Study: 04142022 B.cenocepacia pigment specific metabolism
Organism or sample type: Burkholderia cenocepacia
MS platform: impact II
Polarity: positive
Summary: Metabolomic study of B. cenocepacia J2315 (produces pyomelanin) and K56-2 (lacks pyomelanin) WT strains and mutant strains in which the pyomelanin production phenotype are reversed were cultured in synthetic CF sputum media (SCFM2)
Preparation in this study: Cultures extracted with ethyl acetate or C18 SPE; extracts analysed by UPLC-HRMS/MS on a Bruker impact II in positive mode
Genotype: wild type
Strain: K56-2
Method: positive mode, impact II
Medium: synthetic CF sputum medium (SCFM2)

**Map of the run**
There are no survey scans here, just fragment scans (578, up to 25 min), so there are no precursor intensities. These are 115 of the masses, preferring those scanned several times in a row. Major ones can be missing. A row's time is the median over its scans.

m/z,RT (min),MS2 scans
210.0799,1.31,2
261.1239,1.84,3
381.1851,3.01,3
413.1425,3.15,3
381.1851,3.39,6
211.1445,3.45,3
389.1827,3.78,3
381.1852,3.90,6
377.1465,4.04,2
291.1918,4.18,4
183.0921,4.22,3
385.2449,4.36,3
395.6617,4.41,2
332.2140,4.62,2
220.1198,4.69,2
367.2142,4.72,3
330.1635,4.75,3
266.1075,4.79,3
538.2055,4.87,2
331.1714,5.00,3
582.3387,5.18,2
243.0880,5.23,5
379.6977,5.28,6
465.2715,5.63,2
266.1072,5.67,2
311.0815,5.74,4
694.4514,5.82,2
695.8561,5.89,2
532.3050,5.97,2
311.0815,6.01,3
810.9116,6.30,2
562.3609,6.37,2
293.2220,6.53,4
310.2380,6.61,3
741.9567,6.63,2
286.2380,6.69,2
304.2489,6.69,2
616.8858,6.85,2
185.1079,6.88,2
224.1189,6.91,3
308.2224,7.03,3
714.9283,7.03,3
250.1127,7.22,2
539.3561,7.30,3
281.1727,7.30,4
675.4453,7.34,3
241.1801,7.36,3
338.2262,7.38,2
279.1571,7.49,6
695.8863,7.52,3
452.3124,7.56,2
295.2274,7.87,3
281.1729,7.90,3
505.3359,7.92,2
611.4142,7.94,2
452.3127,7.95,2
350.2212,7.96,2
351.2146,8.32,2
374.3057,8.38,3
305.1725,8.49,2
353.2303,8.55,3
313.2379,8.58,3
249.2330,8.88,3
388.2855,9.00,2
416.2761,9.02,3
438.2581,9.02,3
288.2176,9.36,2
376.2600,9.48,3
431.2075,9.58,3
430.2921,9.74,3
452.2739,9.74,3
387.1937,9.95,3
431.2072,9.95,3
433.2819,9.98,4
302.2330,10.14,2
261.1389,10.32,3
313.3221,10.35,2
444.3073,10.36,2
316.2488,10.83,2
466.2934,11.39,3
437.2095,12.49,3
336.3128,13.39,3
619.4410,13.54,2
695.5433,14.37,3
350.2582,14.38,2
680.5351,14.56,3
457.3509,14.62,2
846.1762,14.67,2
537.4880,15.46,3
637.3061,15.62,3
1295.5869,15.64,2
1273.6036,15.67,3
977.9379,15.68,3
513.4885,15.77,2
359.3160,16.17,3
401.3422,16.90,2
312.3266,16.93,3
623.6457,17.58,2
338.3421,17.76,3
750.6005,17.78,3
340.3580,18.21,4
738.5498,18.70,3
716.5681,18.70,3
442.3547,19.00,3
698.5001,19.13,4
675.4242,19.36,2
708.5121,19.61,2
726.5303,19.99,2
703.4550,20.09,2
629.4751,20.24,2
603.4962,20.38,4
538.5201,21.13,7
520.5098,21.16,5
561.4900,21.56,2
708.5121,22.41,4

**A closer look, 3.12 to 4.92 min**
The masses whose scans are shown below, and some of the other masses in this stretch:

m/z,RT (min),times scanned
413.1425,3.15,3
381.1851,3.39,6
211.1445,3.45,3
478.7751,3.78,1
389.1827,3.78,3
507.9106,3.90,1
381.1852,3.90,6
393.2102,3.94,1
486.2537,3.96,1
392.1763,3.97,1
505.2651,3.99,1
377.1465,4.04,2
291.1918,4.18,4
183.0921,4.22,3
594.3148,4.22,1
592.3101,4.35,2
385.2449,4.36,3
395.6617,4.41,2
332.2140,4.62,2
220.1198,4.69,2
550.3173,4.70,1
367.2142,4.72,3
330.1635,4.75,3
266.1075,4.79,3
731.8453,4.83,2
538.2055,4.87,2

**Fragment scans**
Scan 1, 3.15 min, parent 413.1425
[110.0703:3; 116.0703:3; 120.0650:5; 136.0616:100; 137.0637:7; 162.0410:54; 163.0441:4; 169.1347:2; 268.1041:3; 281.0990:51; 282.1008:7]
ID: Level 2: N6-Threonylcarbamoyladenosine | C15H20N6O8 | [M+H]+ | CC(O)C(NC(=O)Nc1ncnc2c1ncn2C1OC(CO)C(O)C1O)C(=O)O.
Peak formulas, by exact mass:
- m/z 281.0990 C10H13N6O4+ (piece *n1cnc2c(NC(=O)NC(C(=O)O)C(C)O)ncnc21)
- m/z 162.0410 C6H4N5O+
- m/z 136.0616 C5H6N5+ protonated adenine
- m/z 120.0650 C4H10NO3+ (piece *NC(C(=O)O)C(C)O)

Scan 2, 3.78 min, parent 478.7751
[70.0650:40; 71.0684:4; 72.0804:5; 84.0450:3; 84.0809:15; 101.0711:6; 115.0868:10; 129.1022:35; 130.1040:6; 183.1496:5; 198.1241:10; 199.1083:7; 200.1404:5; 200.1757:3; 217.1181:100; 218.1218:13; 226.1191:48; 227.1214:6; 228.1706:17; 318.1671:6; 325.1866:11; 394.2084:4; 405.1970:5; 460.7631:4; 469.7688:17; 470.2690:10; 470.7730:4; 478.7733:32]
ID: Fragments with one fitting formula: 129.1022 C6H13N2O+, 115.0868 C5H11N2O+, 101.0711 C4H9N2O+, 84.0809 C5H10N+, 72.0804 C4H10N+, 70.0650 C4H8N+.

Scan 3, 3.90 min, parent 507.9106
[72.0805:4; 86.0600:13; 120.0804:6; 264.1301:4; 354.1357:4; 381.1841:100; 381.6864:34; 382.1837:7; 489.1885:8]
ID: Fragments with one fitting formula: 120.0804 C8H10N+, 86.0600 C4H8NO+.

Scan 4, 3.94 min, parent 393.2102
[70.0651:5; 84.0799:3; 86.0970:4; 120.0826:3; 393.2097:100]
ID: Tentative composition C20H27F2N4O2+.
Peak formulas, by exact mass:
- m/z 393.2097 precursor
- m/z 120.0826 C5H11FNO+
- m/z 86.0970 C5H12N+
- m/z 84.0799 C5H10N+
- m/z 70.0651 C4H8N+

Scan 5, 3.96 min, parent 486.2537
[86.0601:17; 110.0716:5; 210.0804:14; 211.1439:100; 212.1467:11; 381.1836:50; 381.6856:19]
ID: Ranked ion formulas (unconfirmed): C25H36N5O3S+, score 0.10. Fragments with one fitting formula: 110.0716 C5H8N3+, 86.0601 C4H8NO+.

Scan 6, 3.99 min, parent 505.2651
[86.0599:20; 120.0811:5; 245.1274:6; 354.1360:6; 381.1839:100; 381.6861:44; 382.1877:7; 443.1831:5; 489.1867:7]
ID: Fragments with one fitting formula: 120.0811 C8H10N+, 86.0599 C4H8NO+.

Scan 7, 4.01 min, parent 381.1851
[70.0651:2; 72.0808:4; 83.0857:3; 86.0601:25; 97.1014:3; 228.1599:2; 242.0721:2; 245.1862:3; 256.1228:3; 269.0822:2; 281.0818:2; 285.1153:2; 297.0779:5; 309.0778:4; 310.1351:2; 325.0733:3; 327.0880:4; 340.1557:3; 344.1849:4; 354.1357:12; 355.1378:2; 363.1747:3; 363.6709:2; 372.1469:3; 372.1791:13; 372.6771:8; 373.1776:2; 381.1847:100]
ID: Mass differences fit H2O to 363.1747. Fragments with one fitting formula: 97.1014 C7H13+, 86.0601 C4H8NO+, 83.0857 C6H11+, 72.0808 C4H10N+, 70.0651 C4H8N+.

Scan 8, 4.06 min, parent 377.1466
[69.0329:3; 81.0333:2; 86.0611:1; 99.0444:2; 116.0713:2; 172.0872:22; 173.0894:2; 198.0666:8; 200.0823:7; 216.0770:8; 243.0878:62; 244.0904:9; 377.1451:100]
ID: Riboflavin, C17H20N4O6, [M+H]+, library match (level 2). SMILES Cc1cc2nc3c(=O)[nH]c(=O)nc-3n(CC(O)C(O)C(O)CO)c2cc1C. Compound class: Pteridines and derivatives.
Peak formulas, by exact mass:
- m/z 377.1451 precursor
- m/z 243.0878 C12H11N4O2+ (piece *n1c2nc(=O)[nH]c(=O)c-2nc2cc(C)c(C)cc21)
- m/z 216.0770 C11H10N3O2+
- m/z 200.0823 C11H10N3O+
- m/z 198.0666 C11H8N3O+
- m/z 172.0872 C10H10N3+
- m/z 99.0444 C5H7O2+
- m/z 81.0333 C5H5O+
- m/z 69.0329 C4H5O+

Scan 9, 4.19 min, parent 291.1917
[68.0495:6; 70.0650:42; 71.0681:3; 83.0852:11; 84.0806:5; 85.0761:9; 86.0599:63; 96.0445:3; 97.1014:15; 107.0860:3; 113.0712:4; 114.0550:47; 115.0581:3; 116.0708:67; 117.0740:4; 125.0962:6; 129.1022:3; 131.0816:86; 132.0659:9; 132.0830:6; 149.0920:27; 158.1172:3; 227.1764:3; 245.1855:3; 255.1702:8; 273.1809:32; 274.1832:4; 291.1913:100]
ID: Likely formula C13H26N2O5 ([M+H]+, ion C13H27N2O5+). Class: Carboxylic acids and derivatives.
Ranked candidates for C13H26N2O5 [M+H]+:
- 16% CCCCCC(O)CC(=O)N(O)CCCC(N)C(=O)O (in silico)
- 84% other
Peak formulas, by exact mass:
- m/z 291.1913 precursor
- m/z 273.1809 C13H25N2O4+
- m/z 255.1702 C13H23N2O3+
- m/z 149.0920 C5H13N2O3+
- m/z 132.0659 C5H10NO3+
- m/z 131.0816 C5H11N2O2+
- m/z 125.0962 C8H13O+
- m/z 116.0708 C5H10NO2+
- m/z 114.0550 C5H8NO2+
- m/z 113.0712 C5H9N2O+
- m/z 97.1014 C7H13+
- m/z 86.0599 C4H8NO+
- m/z 85.0761 C4H9N2+
- m/z 84.0806 C5H10N+
- m/z 83.0852 C6H11+
- m/z 70.0650 C4H8N+
- m/z 68.0495 C4H6N+

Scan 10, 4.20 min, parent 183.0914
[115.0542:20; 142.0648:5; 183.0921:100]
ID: [M+H]+ of C12H10N2; a weak lead is Harman, Cc1nccc2c1[nH]c1ccccc12 or something close to it.
Ranked candidates for C12H10N2 [M+H]+:
- 27% Harman, Cc1nccc2c1[nH]c1ccccc12
- 10% 2-methyl-1H-benzo[f]benzimidazole, Cc1nc2cc3ccccc3cc2[nH]1
- 8% 2-methyl-3H-benzo[e]benzimidazole, Cc1nc2c(ccc3ccccc32)[nH]1
- 3% Marinoquinoline A, Cc1nc2ccccc2c2cc[nH]c12
- 52% other
Peak formulas, by exact mass:
- m/z 183.0921 precursor
- m/z 142.0648 C10H8N+
- m/z 115.0542 C9H7+

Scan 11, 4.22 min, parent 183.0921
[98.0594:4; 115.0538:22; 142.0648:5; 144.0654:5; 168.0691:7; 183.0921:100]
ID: [M+H]+ of C12H10N2; a weak lead is Harman, Cc1nccc2c1[nH]c1ccccc12 or something close to it.
Ranked candidates for C12H10N2 [M+H]+:
- 47% Harman, Cc1nccc2c1[nH]c1ccccc12
- 7% 2-methyl-1H-benzo[f]benzimidazole, Cc1nc2cc3ccccc3cc2[nH]1
- 4% 2-methyl-3H-benzo[e]benzimidazole, Cc1nc2c(ccc3ccccc32)[nH]1
- 42% other
Peak formulas, by exact mass:
- m/z 183.0921 precursor
- m/z 168.0691 C11H8N2+•
- m/z 142.0648 C10H8N+
- m/z 115.0538 C9H7+

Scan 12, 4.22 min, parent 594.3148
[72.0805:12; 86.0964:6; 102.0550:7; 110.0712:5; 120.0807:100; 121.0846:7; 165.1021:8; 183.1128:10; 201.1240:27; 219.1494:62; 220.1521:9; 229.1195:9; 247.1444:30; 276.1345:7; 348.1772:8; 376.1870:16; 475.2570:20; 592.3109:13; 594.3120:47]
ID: Ranked ion formulas (unconfirmed): C28H44N5O9+, score 0.09. Fragments with one fitting formula: 165.1021 C9H13N2O+, 120.0807 C8H10N+, 110.0712 C5H8N3+, 102.0550 C4H8NO2+, 86.0964 C5H12N+, 72.0805 C4H10N+.

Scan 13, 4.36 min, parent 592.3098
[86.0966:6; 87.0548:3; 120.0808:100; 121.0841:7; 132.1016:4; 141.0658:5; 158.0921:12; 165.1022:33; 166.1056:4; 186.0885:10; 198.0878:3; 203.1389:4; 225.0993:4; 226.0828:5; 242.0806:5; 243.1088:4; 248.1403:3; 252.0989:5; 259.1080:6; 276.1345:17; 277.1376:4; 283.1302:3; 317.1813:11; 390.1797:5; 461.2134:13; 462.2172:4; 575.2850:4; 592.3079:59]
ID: [M+H]+ of C27H41N7O8; a weak lead is CC(C)CC(NC(=O)C(C)NC(=O)C(CC(N)=O)NC(=O)C(CCC(N)=O)NC(=O)C(N)Cc1ccccc1)C(=O)O or something close to it.
Ranked candidates for C27H41N7O8 [M+H]+:
- 21% CC(C)CC(NC(=O)C(C)NC(=O)C(CC(N)=O)NC(=O)C(CCC(N)=O)NC(=O)C(N)Cc1ccccc1)C(=O)O
- 79% other
Peak formulas, by exact mass:
- m/z 592.3079 precursor
- m/z 461.2134 C21H29N6O6+
- m/z 317.1813 C13H25N4O5+
- m/z 276.1345 C14H18N3O3+
- m/z 259.1080 C14H15N2O3+
- m/z 243.1088 C9H15N4O4+
- m/z 242.0806 C14H12NO3+
- m/z 203.1389 C9H19N2O3+
- m/z 165.1022 C9H13N2O+
- m/z 158.0921 C6H12N3O2+
- m/z 141.0658 C6H9N2O2+
- m/z 120.0808 C8H10N+
- m/z 86.0966 C5H12N+

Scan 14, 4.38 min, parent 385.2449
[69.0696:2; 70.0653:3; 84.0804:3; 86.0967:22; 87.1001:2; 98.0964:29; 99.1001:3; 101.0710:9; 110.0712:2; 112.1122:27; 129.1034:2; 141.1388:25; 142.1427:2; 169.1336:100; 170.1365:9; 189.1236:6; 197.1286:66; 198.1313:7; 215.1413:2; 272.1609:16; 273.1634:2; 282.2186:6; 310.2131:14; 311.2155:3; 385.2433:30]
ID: Likely formula C18H32N4O5 ([M+H]+, ion C18H33N4O5+). Class: Carboxylic acids and derivatives.
Peak formulas, by exact mass:
- m/z 385.2433 precursor
- m/z 310.2131 C16H28N3O3+
- m/z 282.2186 C15H28N3O2+
- m/z 272.1609 C12H22N3O4+
- m/z 197.1286 C10H17N2O2+
- m/z 189.1236 C8H17N2O3+
- m/z 169.1336 C9H17N2O+
- m/z 141.1388 C8H17N2+
- m/z 112.1122 C7H14N+
- m/z 101.0710 C4H9N2O+
- m/z 98.0964 C6H12N+
- m/z 86.0967 C5H12N+

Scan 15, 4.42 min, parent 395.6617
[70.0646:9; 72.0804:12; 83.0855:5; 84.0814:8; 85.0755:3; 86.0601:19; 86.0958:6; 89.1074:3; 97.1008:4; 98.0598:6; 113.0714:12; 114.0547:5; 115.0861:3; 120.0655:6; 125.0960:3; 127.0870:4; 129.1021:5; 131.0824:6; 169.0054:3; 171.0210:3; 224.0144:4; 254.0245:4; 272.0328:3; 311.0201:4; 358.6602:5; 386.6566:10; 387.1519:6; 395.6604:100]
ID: Fragments with one fitting formula: 129.1021 C6H13N2O+, 127.0870 C6H11N2O+, 125.0960 C8H13O+, 120.0655 C4H10NO3+, 115.0861 C5H11N2O+, 114.0547 C5H8NO2+, 113.0714 C5H9N2O+, 98.0598 C5H8NO+, 97.1008 C7H13+, 89.1074 C4H13N2+, 86.0601 C4H8NO+, 85.0755 C4H9N2+, 84.0814 C5H10N+, 83.0855 C6H11+, 72.0804 C4H10N+, 70.0646 C4H8N+.

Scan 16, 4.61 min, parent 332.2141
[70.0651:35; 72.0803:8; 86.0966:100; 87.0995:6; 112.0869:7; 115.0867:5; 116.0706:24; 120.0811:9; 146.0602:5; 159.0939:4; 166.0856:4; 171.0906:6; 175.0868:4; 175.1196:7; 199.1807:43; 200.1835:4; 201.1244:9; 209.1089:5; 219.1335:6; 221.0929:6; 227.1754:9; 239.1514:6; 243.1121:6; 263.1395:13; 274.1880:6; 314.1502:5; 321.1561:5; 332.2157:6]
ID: Fragments with one fitting formula: 120.0811 C8H10N+, 116.0706 C5H10NO2+, 115.0867 C5H11N2O+, 112.0869 C5H10N3+, 86.0966 C5H12N+, 72.0803 C4H10N+, 70.0651 C4H8N+.

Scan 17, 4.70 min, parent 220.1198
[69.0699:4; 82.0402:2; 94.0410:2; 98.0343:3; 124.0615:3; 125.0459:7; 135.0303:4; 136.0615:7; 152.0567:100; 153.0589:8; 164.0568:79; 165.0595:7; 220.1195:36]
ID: Composition C10H14N5O+; not identified further.
Peak formulas, by exact mass:
- m/z 220.1195 precursor
- m/z 164.0568 C6H6N5O+
- m/z 152.0567 C5H6N5O+
- m/z 136.0615 C5H6N5+
- m/z 135.0303 C5H3N4O+
- m/z 125.0459 C4H5N4O+
- m/z 69.0699 C5H9+

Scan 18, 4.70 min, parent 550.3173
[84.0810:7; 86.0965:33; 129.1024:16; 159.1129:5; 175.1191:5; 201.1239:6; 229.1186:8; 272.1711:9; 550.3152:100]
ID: Fragments with one fitting formula: 159.1129 C7H15N2O2+, 129.1024 C6H13N2O+, 86.0965 C5H12N+, 84.0810 C5H10N+.

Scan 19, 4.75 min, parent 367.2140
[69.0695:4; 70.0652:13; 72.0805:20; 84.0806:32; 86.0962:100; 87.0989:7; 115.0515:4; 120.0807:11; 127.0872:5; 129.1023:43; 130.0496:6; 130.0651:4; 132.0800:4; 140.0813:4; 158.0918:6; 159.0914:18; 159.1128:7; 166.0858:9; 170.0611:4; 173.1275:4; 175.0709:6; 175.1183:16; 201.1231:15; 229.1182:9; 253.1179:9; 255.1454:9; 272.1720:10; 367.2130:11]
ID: Fragments with one fitting formula: 159.1128 C7H15N2O2+, 159.0914 C10H11N2+, 130.0496 C5H8NO3+, 129.1023 C6H13N2O+, 127.0872 C6H11N2O+, 120.0807 C8H10N+, 86.0962 C5H12N+, 84.0806 C5H10N+, 72.0805 C4H10N+, 70.0652 C4H8N+.

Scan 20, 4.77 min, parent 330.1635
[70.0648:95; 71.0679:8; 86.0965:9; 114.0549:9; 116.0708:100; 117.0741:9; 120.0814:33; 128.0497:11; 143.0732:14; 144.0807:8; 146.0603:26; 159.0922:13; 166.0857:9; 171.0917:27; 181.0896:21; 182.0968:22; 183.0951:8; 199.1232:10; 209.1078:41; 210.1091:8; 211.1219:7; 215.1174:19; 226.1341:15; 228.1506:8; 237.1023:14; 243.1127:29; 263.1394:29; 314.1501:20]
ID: Fragments with one fitting formula: 171.0917 C11H11N2+, 159.0922 C10H11N2+, 144.0807 C10H10N+, 128.0497 C9H6N+, 120.0814 C8H10N+, 116.0708 C5H10NO2+, 114.0549 C5H8NO2+, 86.0965 C5H12N+, 70.0648 C4H8N+.

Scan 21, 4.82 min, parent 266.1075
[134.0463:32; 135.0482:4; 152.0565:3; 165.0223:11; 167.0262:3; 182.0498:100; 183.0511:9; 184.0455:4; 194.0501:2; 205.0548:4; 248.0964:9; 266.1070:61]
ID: Likely CSc1nc(NCC=C(C)CO)c2[nH]cnc2n1 (C11H15N5OS, [M+H]+). Class: Imidazopyrimidines.
Ranked candidates for C11H15N5OS [M+H]+:
- 73% CSc1nc(NCC=C(C)CO)c2[nH]cnc2n1
- 27% other
Peak formulas, by exact mass:
- m/z 266.1070 precursor
- m/z 248.0964 C11H14N5S+
- m/z 182.0498 C6H8N5S+ (piece *Nc1nc(SC)nc2nc[nH]c12)
- m/z 165.0223 C6H5N4S+ (piece *c1nc(SC)nc2nc[nH]c12)
- m/z 134.0463 C5H4N5+

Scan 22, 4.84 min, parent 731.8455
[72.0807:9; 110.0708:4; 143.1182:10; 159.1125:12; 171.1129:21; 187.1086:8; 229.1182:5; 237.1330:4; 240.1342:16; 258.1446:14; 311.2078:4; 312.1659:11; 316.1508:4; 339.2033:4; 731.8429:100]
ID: Fragments with one fitting formula: 171.1129 C8H15N2O2+, 159.1125 C7H15N2O2+, 143.1182 C7H15N2O+, 110.0708 C5H8N3+, 72.0807 C4H10N+.

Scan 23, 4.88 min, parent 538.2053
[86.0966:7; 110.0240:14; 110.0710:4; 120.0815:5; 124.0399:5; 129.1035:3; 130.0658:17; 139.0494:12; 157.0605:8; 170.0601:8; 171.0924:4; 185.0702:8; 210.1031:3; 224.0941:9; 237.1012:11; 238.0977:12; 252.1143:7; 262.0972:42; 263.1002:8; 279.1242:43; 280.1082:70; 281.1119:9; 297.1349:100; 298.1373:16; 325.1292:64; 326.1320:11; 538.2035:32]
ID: Fragments with one fitting formula: 157.0605 C6H9N2O3+, 124.0399 C6H6NO2+, 110.0240 C5H4NO2+, 86.0966 C5H12N+.

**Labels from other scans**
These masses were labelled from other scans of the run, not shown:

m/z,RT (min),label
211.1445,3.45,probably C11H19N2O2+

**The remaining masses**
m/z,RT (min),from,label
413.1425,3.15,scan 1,"putatively N6-Threonylcarbamoyladenosine, C15H20N6O8 [M+H]+"
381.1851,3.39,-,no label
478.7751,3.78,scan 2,no label
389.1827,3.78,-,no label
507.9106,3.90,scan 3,no label
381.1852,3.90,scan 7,no label
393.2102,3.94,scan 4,tentatively C20H27F2N4O2+
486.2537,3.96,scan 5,no label
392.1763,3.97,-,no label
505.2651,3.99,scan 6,no label
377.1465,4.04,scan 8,"putatively Riboflavin, C17H20N4O6 [M+H]+"
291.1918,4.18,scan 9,probably C13H26N2O5 [M+H]+
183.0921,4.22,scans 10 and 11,"tentatively Harman or an isomer, C12H10N2 [M+H]+"
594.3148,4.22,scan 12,no label
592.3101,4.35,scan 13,"tentatively CC(C)CC(NC(=O)C(C)NC(=O)C(CC(N)=O)NC(=O)C(CCC(N)=O)NC(=O)C(N)Cc1ccccc1)C(=O)O or an isomer, C27H41N7O8 [M+H]+"
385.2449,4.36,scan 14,probably C18H32N4O5 [M+H]+
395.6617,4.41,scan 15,no label
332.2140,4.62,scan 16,no label
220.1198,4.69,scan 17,C10H14N5O+
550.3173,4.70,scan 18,no label
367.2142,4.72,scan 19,no label
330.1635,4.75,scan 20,no label
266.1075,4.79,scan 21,"likely CSc1nc(NCC=C(C)CO)c2[nH]cnc2n1, C11H15N5OS [M+H]+"
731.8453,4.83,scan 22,no label
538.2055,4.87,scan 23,no label